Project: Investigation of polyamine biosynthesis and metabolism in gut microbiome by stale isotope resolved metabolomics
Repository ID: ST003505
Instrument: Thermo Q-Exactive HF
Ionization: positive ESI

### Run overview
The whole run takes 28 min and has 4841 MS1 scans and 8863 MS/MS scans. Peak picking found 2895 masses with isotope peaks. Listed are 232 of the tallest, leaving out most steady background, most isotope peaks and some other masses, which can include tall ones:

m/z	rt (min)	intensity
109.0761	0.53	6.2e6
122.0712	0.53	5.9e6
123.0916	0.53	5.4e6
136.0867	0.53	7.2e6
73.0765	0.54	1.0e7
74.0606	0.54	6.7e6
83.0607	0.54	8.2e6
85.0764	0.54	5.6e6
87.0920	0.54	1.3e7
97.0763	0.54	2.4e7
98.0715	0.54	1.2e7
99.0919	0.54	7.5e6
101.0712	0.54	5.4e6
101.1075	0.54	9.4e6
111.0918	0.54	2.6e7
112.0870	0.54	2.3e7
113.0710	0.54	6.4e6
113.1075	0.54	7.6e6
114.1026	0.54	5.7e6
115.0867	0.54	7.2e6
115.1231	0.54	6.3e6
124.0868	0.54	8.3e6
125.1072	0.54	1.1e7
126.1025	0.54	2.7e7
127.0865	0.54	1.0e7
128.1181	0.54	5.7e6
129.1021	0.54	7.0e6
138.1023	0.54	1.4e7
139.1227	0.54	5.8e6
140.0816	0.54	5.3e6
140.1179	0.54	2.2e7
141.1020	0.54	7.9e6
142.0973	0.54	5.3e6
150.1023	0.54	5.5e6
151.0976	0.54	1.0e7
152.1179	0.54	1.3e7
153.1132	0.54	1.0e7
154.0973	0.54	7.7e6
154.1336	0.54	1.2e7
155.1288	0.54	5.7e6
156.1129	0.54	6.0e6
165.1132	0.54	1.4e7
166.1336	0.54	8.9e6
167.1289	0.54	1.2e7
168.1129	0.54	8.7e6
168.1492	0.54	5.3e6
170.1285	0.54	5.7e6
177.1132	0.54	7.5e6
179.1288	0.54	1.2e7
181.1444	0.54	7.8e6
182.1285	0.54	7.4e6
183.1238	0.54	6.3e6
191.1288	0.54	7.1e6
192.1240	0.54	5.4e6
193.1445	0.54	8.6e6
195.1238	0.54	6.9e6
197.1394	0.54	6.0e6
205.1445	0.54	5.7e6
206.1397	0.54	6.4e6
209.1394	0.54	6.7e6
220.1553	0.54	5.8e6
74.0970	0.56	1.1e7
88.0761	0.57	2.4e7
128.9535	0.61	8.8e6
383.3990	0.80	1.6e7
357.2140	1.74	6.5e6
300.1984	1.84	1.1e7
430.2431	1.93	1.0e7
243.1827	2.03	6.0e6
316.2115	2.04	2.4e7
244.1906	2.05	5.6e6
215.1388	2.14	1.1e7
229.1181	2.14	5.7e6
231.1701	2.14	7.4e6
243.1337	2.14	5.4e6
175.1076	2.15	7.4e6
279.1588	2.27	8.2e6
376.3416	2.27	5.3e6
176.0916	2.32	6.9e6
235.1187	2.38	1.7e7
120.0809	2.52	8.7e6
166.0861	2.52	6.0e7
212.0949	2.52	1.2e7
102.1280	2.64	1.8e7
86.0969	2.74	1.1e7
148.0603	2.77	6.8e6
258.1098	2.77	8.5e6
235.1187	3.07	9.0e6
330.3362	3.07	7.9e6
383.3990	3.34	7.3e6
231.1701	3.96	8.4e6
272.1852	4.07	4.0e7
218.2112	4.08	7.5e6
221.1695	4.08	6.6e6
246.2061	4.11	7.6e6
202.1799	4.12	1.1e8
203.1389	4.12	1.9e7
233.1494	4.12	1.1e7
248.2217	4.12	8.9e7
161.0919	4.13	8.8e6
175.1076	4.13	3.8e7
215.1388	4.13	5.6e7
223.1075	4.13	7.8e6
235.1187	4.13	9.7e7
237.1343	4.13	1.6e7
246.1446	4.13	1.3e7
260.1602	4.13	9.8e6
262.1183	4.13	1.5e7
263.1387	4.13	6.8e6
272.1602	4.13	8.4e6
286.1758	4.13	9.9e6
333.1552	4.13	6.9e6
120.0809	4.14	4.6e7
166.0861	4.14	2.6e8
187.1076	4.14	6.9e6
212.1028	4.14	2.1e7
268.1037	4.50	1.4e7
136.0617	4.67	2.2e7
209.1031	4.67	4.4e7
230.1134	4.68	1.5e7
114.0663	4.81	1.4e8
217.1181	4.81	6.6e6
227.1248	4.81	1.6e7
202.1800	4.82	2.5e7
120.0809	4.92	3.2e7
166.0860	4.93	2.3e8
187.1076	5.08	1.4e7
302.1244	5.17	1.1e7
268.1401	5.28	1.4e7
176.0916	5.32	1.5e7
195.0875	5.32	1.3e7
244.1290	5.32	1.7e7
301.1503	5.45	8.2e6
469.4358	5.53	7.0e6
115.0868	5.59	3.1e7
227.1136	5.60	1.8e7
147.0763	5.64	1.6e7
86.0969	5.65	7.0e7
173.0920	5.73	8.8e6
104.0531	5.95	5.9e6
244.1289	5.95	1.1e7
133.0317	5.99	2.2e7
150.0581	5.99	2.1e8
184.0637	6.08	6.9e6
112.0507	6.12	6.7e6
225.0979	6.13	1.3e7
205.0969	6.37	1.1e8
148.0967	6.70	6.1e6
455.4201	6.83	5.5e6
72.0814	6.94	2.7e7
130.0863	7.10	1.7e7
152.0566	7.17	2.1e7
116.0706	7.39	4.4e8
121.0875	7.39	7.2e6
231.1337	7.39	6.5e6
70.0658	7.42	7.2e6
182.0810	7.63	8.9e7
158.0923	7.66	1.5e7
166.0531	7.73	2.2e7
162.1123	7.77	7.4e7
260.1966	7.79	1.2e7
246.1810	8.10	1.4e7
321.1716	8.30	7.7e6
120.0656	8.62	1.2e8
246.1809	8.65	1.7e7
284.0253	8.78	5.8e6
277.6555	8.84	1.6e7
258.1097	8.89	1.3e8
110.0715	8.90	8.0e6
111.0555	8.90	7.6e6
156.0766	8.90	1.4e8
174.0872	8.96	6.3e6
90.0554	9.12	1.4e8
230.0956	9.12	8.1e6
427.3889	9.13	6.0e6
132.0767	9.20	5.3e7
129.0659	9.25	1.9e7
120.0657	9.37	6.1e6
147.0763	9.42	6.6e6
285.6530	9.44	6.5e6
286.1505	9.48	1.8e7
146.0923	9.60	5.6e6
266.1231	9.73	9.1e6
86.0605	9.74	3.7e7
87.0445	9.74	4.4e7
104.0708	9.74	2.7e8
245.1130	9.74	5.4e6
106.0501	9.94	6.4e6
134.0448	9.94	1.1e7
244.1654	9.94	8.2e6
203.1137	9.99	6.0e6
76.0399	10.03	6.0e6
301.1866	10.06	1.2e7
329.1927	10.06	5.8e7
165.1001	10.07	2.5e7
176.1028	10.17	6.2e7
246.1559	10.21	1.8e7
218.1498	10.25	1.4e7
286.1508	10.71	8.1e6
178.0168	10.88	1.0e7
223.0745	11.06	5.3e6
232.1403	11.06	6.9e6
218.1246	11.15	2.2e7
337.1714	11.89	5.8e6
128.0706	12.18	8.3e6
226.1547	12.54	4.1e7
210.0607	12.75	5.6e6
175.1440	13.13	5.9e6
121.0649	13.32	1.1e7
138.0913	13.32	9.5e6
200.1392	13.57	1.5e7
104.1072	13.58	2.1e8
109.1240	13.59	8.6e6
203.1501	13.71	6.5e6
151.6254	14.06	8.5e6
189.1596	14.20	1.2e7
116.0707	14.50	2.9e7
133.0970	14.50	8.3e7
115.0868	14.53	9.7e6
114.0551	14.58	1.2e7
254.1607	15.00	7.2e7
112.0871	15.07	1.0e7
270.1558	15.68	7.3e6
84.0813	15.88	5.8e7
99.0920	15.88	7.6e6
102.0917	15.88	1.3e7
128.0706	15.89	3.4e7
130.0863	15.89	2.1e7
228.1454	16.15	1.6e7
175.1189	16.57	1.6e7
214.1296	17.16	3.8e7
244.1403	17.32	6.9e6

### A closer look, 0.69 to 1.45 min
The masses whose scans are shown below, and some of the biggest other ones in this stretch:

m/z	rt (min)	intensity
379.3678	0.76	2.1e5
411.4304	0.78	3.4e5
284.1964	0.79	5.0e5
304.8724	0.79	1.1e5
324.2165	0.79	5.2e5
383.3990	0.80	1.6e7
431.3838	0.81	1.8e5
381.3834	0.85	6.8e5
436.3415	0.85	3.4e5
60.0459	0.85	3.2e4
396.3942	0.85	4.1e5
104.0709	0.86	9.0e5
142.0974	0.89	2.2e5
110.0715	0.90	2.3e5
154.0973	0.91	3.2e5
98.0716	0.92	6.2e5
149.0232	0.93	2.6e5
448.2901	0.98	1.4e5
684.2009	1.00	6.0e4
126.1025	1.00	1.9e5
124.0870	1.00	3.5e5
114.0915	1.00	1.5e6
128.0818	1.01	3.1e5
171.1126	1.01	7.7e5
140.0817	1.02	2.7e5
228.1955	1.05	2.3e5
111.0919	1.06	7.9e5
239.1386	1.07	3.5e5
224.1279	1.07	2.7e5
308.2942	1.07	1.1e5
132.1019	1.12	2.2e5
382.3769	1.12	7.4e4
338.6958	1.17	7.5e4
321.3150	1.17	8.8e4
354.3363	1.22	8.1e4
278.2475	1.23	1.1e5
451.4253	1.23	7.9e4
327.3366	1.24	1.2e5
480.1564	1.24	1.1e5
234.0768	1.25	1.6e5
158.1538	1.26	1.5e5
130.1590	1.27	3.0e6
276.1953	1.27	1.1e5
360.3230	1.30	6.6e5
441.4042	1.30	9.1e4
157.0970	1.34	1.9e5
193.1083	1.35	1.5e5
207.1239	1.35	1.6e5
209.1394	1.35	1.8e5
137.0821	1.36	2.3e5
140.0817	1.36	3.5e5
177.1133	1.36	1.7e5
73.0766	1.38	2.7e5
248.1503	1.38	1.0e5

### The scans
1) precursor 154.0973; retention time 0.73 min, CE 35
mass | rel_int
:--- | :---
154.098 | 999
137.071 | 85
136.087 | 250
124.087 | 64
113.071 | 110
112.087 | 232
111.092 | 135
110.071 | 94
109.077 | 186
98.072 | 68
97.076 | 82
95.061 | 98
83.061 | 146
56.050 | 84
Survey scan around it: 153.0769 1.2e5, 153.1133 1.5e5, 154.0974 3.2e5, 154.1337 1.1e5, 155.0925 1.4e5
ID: The ion is C7H12N3O+.
Fragment ions: 56.050 C3H6N+ (C4H6N2O lost); 83.061 C4H7N2+ (C3H5NO lost); 95.061 C5H7N2+ (C2H5NO lost); 97.076 C5H9N2+ (C2H3NO lost); 98.072 C4H8N3+ (C3H4O lost); 109.077 C6H9N2+ (CH3NO lost); 110.071 C5H8N3+ (C2H4O lost); 111.092 C6H11N2+ (HNCO lost); 112.087 C5H10N3+ (C2H2O lost); 113.071 C5H9N2O+ (C2H3N lost); 124.087 C6H10N3+ (CH2O lost); 136.087 C7H10N3+ (H2O lost); 137.071 C7H9N2O+ (NH3 lost); 154.098 C7H12N3O+ (precursor)

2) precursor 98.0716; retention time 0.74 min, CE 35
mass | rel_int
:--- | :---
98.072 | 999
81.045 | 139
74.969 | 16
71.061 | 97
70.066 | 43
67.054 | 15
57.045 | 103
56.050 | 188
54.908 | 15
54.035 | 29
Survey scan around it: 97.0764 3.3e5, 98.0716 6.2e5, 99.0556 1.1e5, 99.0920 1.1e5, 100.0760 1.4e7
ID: The ion is C4H8N3+.
Fragment ions: 54.035 C3H4N+ (CH4N2 lost); 56.050 C3H6N+ (CH2N2 lost); 57.045 C2H5N2+ (C2H3N lost); 71.061 C3H7N2+ (HCN lost); 81.045 C4H5N2+ (NH3 lost); 98.072 C4H8N3+ (precursor)

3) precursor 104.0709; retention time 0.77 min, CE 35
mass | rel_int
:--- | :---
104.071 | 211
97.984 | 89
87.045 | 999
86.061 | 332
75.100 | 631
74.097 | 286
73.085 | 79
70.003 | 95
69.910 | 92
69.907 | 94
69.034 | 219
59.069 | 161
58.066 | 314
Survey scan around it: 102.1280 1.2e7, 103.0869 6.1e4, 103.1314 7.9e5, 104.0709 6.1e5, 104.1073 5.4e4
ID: Likely formula C4H9NO2 ([M+H]+, ion C4H10NO2+).
Fragment ions: 58.066 C3H8N+ (CH2O2 lost); 69.034 C4H5O+ (H2O + NH3 lost); 86.061 C4H8NO+ (H2O lost); 87.045 C4H7O2+ (NH3 lost); 104.071 C4H10NO2+ (precursor)
Ranked candidates for C4H9NO2 [M+H]+: 3-aminoisobutanoic acid, CC(CN)C(=O)O: 38%; gamma-Aminobutyric acid, NCCCC(=O)O: 8%; other: 54%

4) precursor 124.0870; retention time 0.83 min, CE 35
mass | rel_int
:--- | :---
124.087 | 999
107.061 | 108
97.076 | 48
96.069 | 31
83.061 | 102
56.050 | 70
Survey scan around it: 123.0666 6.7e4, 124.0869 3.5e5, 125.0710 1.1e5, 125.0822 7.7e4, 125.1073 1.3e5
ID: The ion is C6H10N3+.
Fragment ions: 56.050 C3H6N+ (C3H4N2 lost); 83.061 C4H7N2+ (C2H3N lost); 97.076 C5H9N2+ (HCN lost); 107.061 C6H7N2+ (NH3 lost); 124.087 C6H10N3+ (precursor)

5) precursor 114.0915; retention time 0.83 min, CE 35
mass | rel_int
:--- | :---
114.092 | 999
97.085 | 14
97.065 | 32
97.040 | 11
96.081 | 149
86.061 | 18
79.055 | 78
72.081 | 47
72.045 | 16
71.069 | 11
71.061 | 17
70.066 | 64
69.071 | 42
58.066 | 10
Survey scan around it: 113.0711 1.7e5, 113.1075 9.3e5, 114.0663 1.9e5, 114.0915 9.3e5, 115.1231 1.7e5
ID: The ion is C6H12NO+.
Fragment ions: 58.066 C3H8N+ (C3H4O lost); 69.071 C5H9+ (CH3NO lost); 70.066 C4H8N+ (C2H4O lost); 72.045 C3H6NO+ (C3H6 lost); 72.081 C4H10N+ (C2H2O lost); 79.055 C6H7+ (H2O + NH3 lost); 86.061 C4H8NO+ (C2H4 lost); 96.081 C6H10N+ (H2O lost); 97.065 C6H9O+ (NH3 lost); 114.092 C6H12NO+ (precursor)

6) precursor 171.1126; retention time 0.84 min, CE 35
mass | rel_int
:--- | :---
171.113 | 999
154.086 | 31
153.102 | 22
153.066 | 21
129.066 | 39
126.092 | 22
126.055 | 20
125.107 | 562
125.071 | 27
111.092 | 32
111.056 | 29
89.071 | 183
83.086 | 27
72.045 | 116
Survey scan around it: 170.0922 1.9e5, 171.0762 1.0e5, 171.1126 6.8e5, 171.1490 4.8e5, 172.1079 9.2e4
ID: The ion is C8H15N2O2+.
Fragment ions: 72.045 C3H6NO+ (C5H9NO lost); 83.086 C6H11+ (C2H4N2O2 lost); 89.071 C3H9N2O+ (C5H6O lost); 111.056 C5H7N2O+ (C3H8O lost); 111.092 C6H11N2+ (C2H4O2 lost); 125.071 C6H9N2O+ (C2H6O lost); 125.107 C7H13N2+ (CH2O2 lost); 129.066 C5H9N2O2+ (C3H6 lost); 154.086 C8H12NO2+ (NH3 lost); 171.113 C8H15N2O2+ (precursor)

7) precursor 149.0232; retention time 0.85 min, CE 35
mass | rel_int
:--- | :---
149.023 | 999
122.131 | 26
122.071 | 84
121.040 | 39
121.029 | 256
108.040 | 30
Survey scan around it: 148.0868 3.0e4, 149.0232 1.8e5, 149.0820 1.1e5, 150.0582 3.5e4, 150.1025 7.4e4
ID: The ion is C8H5O3+.
Fragment ions: 121.029 C7H5O2+ (CO lost); 149.023 C8H5O3+ (precursor)

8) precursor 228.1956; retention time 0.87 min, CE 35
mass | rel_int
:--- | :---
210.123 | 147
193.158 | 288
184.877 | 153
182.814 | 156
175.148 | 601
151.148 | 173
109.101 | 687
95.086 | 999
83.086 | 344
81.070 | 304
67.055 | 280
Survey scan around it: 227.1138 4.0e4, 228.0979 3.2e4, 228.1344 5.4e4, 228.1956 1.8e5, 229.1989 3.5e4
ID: The ion is C13H26NO2+.
Fragment ions: 67.055 C5H7+; 81.070 C6H9+; 83.086 C6H11+; 95.086 C7H11+; 109.101 C8H13+; 151.148 C11H19+ (C2H7NO2 lost); 175.148 C13H19+ (2 H2O + NH3 lost); 193.158 C13H21O+ (H2O + NH3 lost)

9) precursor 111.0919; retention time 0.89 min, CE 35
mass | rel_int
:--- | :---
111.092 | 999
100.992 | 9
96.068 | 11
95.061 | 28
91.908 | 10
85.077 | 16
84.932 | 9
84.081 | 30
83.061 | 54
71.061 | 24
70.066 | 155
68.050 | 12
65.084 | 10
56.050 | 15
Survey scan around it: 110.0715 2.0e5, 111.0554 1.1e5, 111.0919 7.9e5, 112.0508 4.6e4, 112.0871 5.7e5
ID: The ion is C6H11N2+.
Fragment ions: 56.050 C3H6N+ (C3H5N lost); 68.050 C4H6N+ (C2H5N lost); 70.066 C4H8N+ (C2H3N lost); 71.061 C3H7N2+ (C3H4 lost); 83.061 C4H7N2+ (C2H4 lost); 84.081 C5H10N+ (HCN lost); 85.077 C4H9N2+ (C2H2 lost); 95.061 C5H7N2+ (CH4 lost); 111.092 C6H11N2+ (precursor)

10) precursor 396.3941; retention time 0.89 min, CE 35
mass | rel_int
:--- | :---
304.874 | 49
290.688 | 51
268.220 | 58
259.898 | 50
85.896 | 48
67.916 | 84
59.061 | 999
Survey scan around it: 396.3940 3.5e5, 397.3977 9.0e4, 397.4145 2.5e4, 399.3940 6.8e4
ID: The ion is C24H50N3O+. This ion alone may not settle the call.
Fragment ions: 59.061 C2H7N2+

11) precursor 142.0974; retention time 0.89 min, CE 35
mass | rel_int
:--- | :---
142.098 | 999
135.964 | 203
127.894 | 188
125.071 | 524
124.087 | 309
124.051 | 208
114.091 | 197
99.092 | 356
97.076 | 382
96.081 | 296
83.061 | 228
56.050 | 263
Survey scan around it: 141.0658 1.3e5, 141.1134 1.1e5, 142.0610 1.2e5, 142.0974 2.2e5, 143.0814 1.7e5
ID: Likely formula C6H11N3O ([M+H]+, ion C6H12N3O+).
Fragment ions: 56.050 C3H6N+ (C3H6N2O lost); 83.061 C4H7N2+ (C2H5NO lost); 97.076 C5H9N2+ (CH3NO lost); 99.092 C5H11N2+ (HNCO lost); 124.087 C6H10N3+ (H2O lost); 125.071 C6H9N2O+ (NH3 lost); 142.098 C6H12N3O+ (precursor)

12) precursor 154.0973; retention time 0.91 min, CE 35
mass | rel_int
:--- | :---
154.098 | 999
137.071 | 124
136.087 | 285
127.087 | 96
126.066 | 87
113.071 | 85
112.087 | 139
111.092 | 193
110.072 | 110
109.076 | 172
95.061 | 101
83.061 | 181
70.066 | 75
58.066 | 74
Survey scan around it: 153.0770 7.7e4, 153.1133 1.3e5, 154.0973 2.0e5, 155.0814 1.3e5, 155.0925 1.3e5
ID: Likely formula C7H11N3O ([M+H]+, ion C7H12N3O+).
Fragment ions: 58.066 C3H8N+ (C4H4N2O lost); 70.066 C4H8N+ (C3H4N2O lost); 83.061 C4H7N2+ (C3H5NO lost); 95.061 C5H7N2+ (C2H5NO lost); 109.076 C6H9N2+ (CH3NO lost); 110.072 C5H8N3+ (C2H4O lost); 111.092 C6H11N2+ (HNCO lost); 112.087 C5H10N3+ (C2H2O lost); 113.071 C5H9N2O+ (C2H3N lost); 126.066 C5H8N3O+ (C2H4 lost); 127.087 C6H11N2O+ (HCN lost); 136.087 C7H10N3+ (H2O lost); 137.071 C7H9N2O+ (NH3 lost); 154.098 C7H12N3O+ (precursor)

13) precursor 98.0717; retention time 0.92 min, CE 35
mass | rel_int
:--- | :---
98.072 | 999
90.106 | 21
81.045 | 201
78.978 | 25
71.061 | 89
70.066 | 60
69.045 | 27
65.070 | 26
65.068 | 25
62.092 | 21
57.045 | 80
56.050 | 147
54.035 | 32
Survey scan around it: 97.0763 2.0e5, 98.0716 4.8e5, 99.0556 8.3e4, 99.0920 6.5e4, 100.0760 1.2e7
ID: The ion is C4H8N3+.
Fragment ions: 54.035 C3H4N+ (CH4N2 lost); 56.050 C3H6N+ (CH2N2 lost); 57.045 C2H5N2+ (C2H3N lost); 69.045 C3H5N2+ (CH3N lost); 71.061 C3H7N2+ (HCN lost); 81.045 C4H5N2+ (NH3 lost); 98.072 C4H8N3+ (precursor)

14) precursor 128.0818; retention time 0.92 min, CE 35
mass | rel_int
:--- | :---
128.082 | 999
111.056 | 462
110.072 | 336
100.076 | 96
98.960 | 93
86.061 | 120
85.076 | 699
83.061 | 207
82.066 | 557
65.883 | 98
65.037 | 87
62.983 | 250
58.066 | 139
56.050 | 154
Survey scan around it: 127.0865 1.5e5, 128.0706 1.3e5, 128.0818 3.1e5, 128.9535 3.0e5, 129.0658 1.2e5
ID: The ion is C5H10N3O+.
Fragment ions: 56.050 C3H6N+ (C2H4N2O lost); 58.066 C3H8N+ (C2H2N2O lost); 83.061 C4H7N2+ (CH3NO lost); 85.076 C4H9N2+ (HNCO lost); 86.061 C4H8NO+ (CH2N2 lost); 110.072 C5H8N3+ (H2O lost); 111.056 C5H7N2O+ (NH3 lost); 128.082 C5H10N3O+ (precursor)

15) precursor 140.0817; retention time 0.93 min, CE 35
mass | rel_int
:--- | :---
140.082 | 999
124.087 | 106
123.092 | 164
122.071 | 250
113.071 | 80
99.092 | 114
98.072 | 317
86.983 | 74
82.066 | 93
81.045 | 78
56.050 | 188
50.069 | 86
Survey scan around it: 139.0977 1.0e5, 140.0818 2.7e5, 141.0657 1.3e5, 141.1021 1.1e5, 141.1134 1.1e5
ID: Likely formula C6H9N3O ([M+H]+, ion C6H10N3O+).
Fragment ions: 56.050 C3H6N+ (C3H4N2O lost); 81.045 C4H5N2+ (C2H5NO lost); 82.066 C5H8N+ (CH2N2O lost); 98.072 C4H8N3+ (C2H2O lost); 113.071 C5H9N2O+ (HCN lost); 122.071 C6H8N3+ (H2O lost); 140.082 C6H10N3O+ (precursor)
Ranked candidates for C6H9N3O [M+H]+: 4-Amino-5-hydroxymethyl-2-methylpyrimidine, Cc1ncc(CO)c(=N)[nH]1: 33%; other: 67%

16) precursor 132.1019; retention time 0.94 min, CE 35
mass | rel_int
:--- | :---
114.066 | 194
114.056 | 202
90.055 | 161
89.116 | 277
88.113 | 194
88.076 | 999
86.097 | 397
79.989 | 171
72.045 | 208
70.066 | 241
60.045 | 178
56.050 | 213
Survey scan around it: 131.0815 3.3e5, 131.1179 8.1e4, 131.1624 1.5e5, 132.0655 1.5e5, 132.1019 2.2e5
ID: Likely formula C6H13NO2 ([M+H]+, ion C6H14NO2+). Class: Carboxylic acids and derivatives.
Fragment ions: 56.050 C3H6N+ (C3H8O2 lost); 60.045 C2H6NO+ (C4H8O lost); 70.066 C4H8N+ (C2H6O2 lost); 72.045 C3H6NO+ (C3H8O lost); 86.097 C5H12N+ (CH2O2 lost); 88.076 C4H10NO+ (C2H4O lost); 88.113 C5H14N+ (CO2 lost); 90.055 C3H8NO2+ (C3H6 lost)
Ranked candidates for C6H13NO2 [M+H]+: Leucine, CC(C)CC(N)C(=O)O: 31%; other: 69%

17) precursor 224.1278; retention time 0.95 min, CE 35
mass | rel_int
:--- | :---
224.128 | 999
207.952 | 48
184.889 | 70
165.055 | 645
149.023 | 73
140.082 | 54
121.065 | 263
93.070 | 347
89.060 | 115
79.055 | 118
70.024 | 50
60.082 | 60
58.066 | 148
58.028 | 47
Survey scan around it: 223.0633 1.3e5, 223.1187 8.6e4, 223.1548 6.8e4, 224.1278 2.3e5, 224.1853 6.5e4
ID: The ion is C12H18NO3+.
Fragment ions: 58.028 C2H4NO+; 58.066 C3H8N+; 60.082 C3H10N+; 79.055 C6H7+; 93.070 C7H9+; 121.065 C8H9O+; 165.055 C9H9O3+ (C3H9N lost); 224.128 C12H18NO3+ (precursor)

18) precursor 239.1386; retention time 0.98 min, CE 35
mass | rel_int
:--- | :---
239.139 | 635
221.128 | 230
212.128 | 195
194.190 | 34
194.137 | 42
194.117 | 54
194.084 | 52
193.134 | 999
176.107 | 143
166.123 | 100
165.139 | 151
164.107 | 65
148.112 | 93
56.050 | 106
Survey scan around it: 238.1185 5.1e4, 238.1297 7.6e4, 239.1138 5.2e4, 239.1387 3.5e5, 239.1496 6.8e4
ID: The ion is C12H19N2O3+.
Fragment ions: 56.050 C3H6N+; 148.112 C10H14N+ (C2H5NO3 lost); 164.107 C10H14NO+ (C2H5NO2 lost); 165.139 C10H17N2+ (C2H2O3 lost); 166.123 C10H16NO+ (C2H3NO2 lost); 176.107 C11H14NO+ (CH5NO2 lost); 193.134 C11H17N2O+ (CH2O2 lost); 194.117 C11H16NO2+ (CH3NO lost); 212.128 C11H18NO3+ (HCN lost); 221.128 C12H17N2O2+ (H2O lost); 239.139 C12H19N2O3+ (precursor)

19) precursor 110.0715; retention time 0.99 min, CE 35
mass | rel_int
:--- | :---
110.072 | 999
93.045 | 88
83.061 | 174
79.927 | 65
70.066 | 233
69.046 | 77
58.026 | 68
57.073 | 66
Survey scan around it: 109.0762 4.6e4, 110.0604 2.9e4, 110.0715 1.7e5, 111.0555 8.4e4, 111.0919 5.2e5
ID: The ion is C5H8N3+.
Fragment ions: 69.046 C3H5N2+ (C2H3N lost); 70.066 C4H8N+ (CN2 lost); 83.061 C4H7N2+ (HCN lost); 93.045 C5H5N2+ (NH3 lost); 110.072 C5H8N3+ (precursor)

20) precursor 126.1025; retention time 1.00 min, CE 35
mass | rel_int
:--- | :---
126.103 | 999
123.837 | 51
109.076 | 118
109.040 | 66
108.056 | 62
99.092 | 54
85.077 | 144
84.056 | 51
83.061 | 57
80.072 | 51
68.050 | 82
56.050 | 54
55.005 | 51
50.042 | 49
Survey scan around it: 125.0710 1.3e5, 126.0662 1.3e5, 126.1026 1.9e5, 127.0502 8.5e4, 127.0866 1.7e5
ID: The ion is C6H12N3+. May be an in-source fragment.
Fragment ions: 56.050 C3H6N+ (C3H6N2 lost); 68.050 C4H6N+ (C2H6N2 lost); 83.061 C4H7N2+ (C2H5N lost); 84.056 C3H6N3+ (C3H6 lost); 85.077 C4H9N2+ (C2H3N lost); 99.092 C5H11N2+ (HCN lost); 109.076 C6H9N2+ (NH3 lost); 126.103 C6H12N3+ (precursor)

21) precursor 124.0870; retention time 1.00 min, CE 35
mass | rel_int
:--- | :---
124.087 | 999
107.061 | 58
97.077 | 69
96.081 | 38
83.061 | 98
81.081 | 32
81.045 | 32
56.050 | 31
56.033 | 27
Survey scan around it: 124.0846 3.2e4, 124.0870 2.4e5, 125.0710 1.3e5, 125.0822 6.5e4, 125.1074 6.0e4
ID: The ion is C6H10N3+. Class: Diazines. May be an in-source fragment.
Fragment ions: 56.050 C3H6N+ (C3H4N2 lost); 81.045 C4H5N2+ (C2H5N lost); 83.061 C4H7N2+ (C2H3N lost); 97.077 C5H9N2+ (HCN lost); 107.061 C6H7N2+ (NH3 lost); 124.087 C6H10N3+ (precursor)

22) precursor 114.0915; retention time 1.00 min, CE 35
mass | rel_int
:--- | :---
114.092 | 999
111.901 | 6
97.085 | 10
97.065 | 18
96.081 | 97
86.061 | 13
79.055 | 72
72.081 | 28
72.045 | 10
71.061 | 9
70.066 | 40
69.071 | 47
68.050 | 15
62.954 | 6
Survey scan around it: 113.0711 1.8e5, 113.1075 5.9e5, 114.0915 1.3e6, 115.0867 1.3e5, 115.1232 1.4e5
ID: The ion is C6H12NO+.
Fragment ions: 68.050 C4H6N+ (C2H6O lost); 69.071 C5H9+ (CH3NO lost); 70.066 C4H8N+ (C2H4O lost); 72.045 C3H6NO+ (C3H6 lost); 72.081 C4H10N+ (C2H2O lost); 79.055 C6H7+ (H2O + NH3 lost); 86.061 C4H8NO+ (C2H4 lost); 96.081 C6H10N+ (H2O lost); 97.065 C6H9O+ (NH3 lost); 114.092 C6H12NO+ (precursor)

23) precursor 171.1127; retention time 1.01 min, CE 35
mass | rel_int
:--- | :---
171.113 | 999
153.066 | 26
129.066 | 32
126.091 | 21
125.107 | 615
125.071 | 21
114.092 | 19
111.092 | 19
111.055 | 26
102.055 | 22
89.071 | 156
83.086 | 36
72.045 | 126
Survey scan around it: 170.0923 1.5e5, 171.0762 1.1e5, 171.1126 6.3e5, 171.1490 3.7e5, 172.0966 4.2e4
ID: The ion is C8H15N2O2+.
Fragment ions: 72.045 C3H6NO+ (C5H9NO lost); 83.086 C6H11+ (C2H4N2O2 lost); 89.071 C3H9N2O+ (C5H6O lost); 111.055 C5H7N2O+ (C3H8O lost); 125.107 C7H13N2+ (CH2O2 lost); 129.066 C5H9N2O2+ (C3H6 lost); 171.113 C8H15N2O2+ (precursor)

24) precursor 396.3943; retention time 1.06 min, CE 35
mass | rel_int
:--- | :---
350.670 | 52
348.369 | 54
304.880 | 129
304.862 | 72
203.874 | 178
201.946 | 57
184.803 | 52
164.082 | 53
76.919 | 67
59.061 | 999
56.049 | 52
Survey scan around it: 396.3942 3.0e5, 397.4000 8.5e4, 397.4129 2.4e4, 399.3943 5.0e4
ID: The ion is C24H50N3O+. This ion alone may not settle the call.
Fragment ions: 56.049 C3H6N+; 59.061 C2H7N2+

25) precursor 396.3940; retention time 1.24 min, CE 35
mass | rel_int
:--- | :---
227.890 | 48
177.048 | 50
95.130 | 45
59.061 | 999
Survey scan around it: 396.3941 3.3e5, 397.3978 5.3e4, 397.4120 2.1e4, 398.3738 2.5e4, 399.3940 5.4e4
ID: The ion is C24H50N3O+. This ion alone may not settle the call.
Fragment ions: 59.061 C2H7N2+

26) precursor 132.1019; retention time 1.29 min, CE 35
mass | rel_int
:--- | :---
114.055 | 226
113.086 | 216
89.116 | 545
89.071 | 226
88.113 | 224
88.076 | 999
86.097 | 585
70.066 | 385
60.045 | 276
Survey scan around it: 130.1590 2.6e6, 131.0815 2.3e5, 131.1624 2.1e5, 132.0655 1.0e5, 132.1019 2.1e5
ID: The ion is C6H14NO2+. A better scan would help confirm this.
Fragment ions: 60.045 C2H6NO+ (C4H8O lost); 70.066 C4H8N+ (C2H6O2 lost); 86.097 C5H12N+ (CH2O2 lost); 88.076 C4H10NO+ (C2H4O lost); 88.113 C5H14N+ (CO2 lost)

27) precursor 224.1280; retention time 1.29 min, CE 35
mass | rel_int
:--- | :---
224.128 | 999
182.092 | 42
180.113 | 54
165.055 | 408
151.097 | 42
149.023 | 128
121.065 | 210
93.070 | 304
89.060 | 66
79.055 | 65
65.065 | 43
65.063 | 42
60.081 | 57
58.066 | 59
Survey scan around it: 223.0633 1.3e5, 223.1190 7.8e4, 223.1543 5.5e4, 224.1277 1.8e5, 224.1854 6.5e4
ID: The ion is C12H18NO3+.
Fragment ions: 58.066 C3H8N+; 60.081 C3H10N+; 79.055 C6H7+; 93.070 C7H9+; 121.065 C8H9O+; 165.055 C9H9O3+ (C3H9N lost); 224.128 C12H18NO3+ (precursor)

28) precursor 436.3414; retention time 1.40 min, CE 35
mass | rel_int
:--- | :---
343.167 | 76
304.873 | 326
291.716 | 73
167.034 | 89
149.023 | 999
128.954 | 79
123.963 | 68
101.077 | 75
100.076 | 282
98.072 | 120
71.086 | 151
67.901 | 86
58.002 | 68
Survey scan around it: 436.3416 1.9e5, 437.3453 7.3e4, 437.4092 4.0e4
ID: The ion is C26H46NO4+.
Fragment ions: 71.086 C5H11+; 149.023 C8H5O3+; 167.034 C8H7O4+

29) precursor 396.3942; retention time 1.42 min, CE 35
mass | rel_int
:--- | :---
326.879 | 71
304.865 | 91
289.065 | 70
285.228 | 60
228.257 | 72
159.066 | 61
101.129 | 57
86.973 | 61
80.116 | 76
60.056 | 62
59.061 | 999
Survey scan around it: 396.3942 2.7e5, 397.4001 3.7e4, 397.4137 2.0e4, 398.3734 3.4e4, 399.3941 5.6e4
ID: The ion is C24H50N3O+. This ion alone may not settle the call.
Fragment ions: 59.061 C2H7N2+

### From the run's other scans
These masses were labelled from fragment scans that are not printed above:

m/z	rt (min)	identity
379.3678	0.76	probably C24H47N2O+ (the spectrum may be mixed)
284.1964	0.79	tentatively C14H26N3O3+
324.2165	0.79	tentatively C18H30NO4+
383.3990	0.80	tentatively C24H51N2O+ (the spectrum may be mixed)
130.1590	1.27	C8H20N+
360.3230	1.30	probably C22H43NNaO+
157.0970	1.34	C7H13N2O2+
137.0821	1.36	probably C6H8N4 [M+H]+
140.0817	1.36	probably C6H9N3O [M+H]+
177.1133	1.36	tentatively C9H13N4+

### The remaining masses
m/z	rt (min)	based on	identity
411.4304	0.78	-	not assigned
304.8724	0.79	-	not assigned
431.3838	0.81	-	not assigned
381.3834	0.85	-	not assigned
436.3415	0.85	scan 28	C26H46NO4+
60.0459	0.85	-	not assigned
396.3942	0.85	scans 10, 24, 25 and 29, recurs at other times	probably C24H50N3O+ (perhaps background, or a peak's tail)
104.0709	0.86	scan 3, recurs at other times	probably C4H9NO2 [M+H]+ (perhaps background, or a peak's tail)
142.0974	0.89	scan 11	probably C6H11N3O [M+H]+
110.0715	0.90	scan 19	C5H8N3+
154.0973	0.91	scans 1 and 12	probably C7H11N3O [M+H]+
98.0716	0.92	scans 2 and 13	C4H8N3+
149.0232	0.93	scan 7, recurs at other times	C8H5O3+ (perhaps background, or a peak's tail)
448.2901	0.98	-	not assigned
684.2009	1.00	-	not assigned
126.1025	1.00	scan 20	C6H12N3+
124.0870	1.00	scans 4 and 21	C6H10N3+
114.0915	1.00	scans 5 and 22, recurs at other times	C6H12NO+ (perhaps background, or a peak's tail)
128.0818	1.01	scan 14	C5H10N3O+
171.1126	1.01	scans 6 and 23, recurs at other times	C8H15N2O2+ (perhaps background, or a peak's tail)
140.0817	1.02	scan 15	probably C6H9N3O [M+H]+
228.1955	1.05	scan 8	C13H26NO2+
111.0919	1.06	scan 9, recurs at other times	C6H11N2+ (perhaps background, or a peak's tail)
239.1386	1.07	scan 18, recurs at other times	C12H19N2O3+ (perhaps background, or a peak's tail)
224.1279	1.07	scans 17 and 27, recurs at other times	C12H18NO3+ (perhaps background, or a peak's tail)
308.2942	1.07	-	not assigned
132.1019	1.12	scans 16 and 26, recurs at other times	probably C6H13NO2 [M+H]+ (perhaps background, or a peak's tail)
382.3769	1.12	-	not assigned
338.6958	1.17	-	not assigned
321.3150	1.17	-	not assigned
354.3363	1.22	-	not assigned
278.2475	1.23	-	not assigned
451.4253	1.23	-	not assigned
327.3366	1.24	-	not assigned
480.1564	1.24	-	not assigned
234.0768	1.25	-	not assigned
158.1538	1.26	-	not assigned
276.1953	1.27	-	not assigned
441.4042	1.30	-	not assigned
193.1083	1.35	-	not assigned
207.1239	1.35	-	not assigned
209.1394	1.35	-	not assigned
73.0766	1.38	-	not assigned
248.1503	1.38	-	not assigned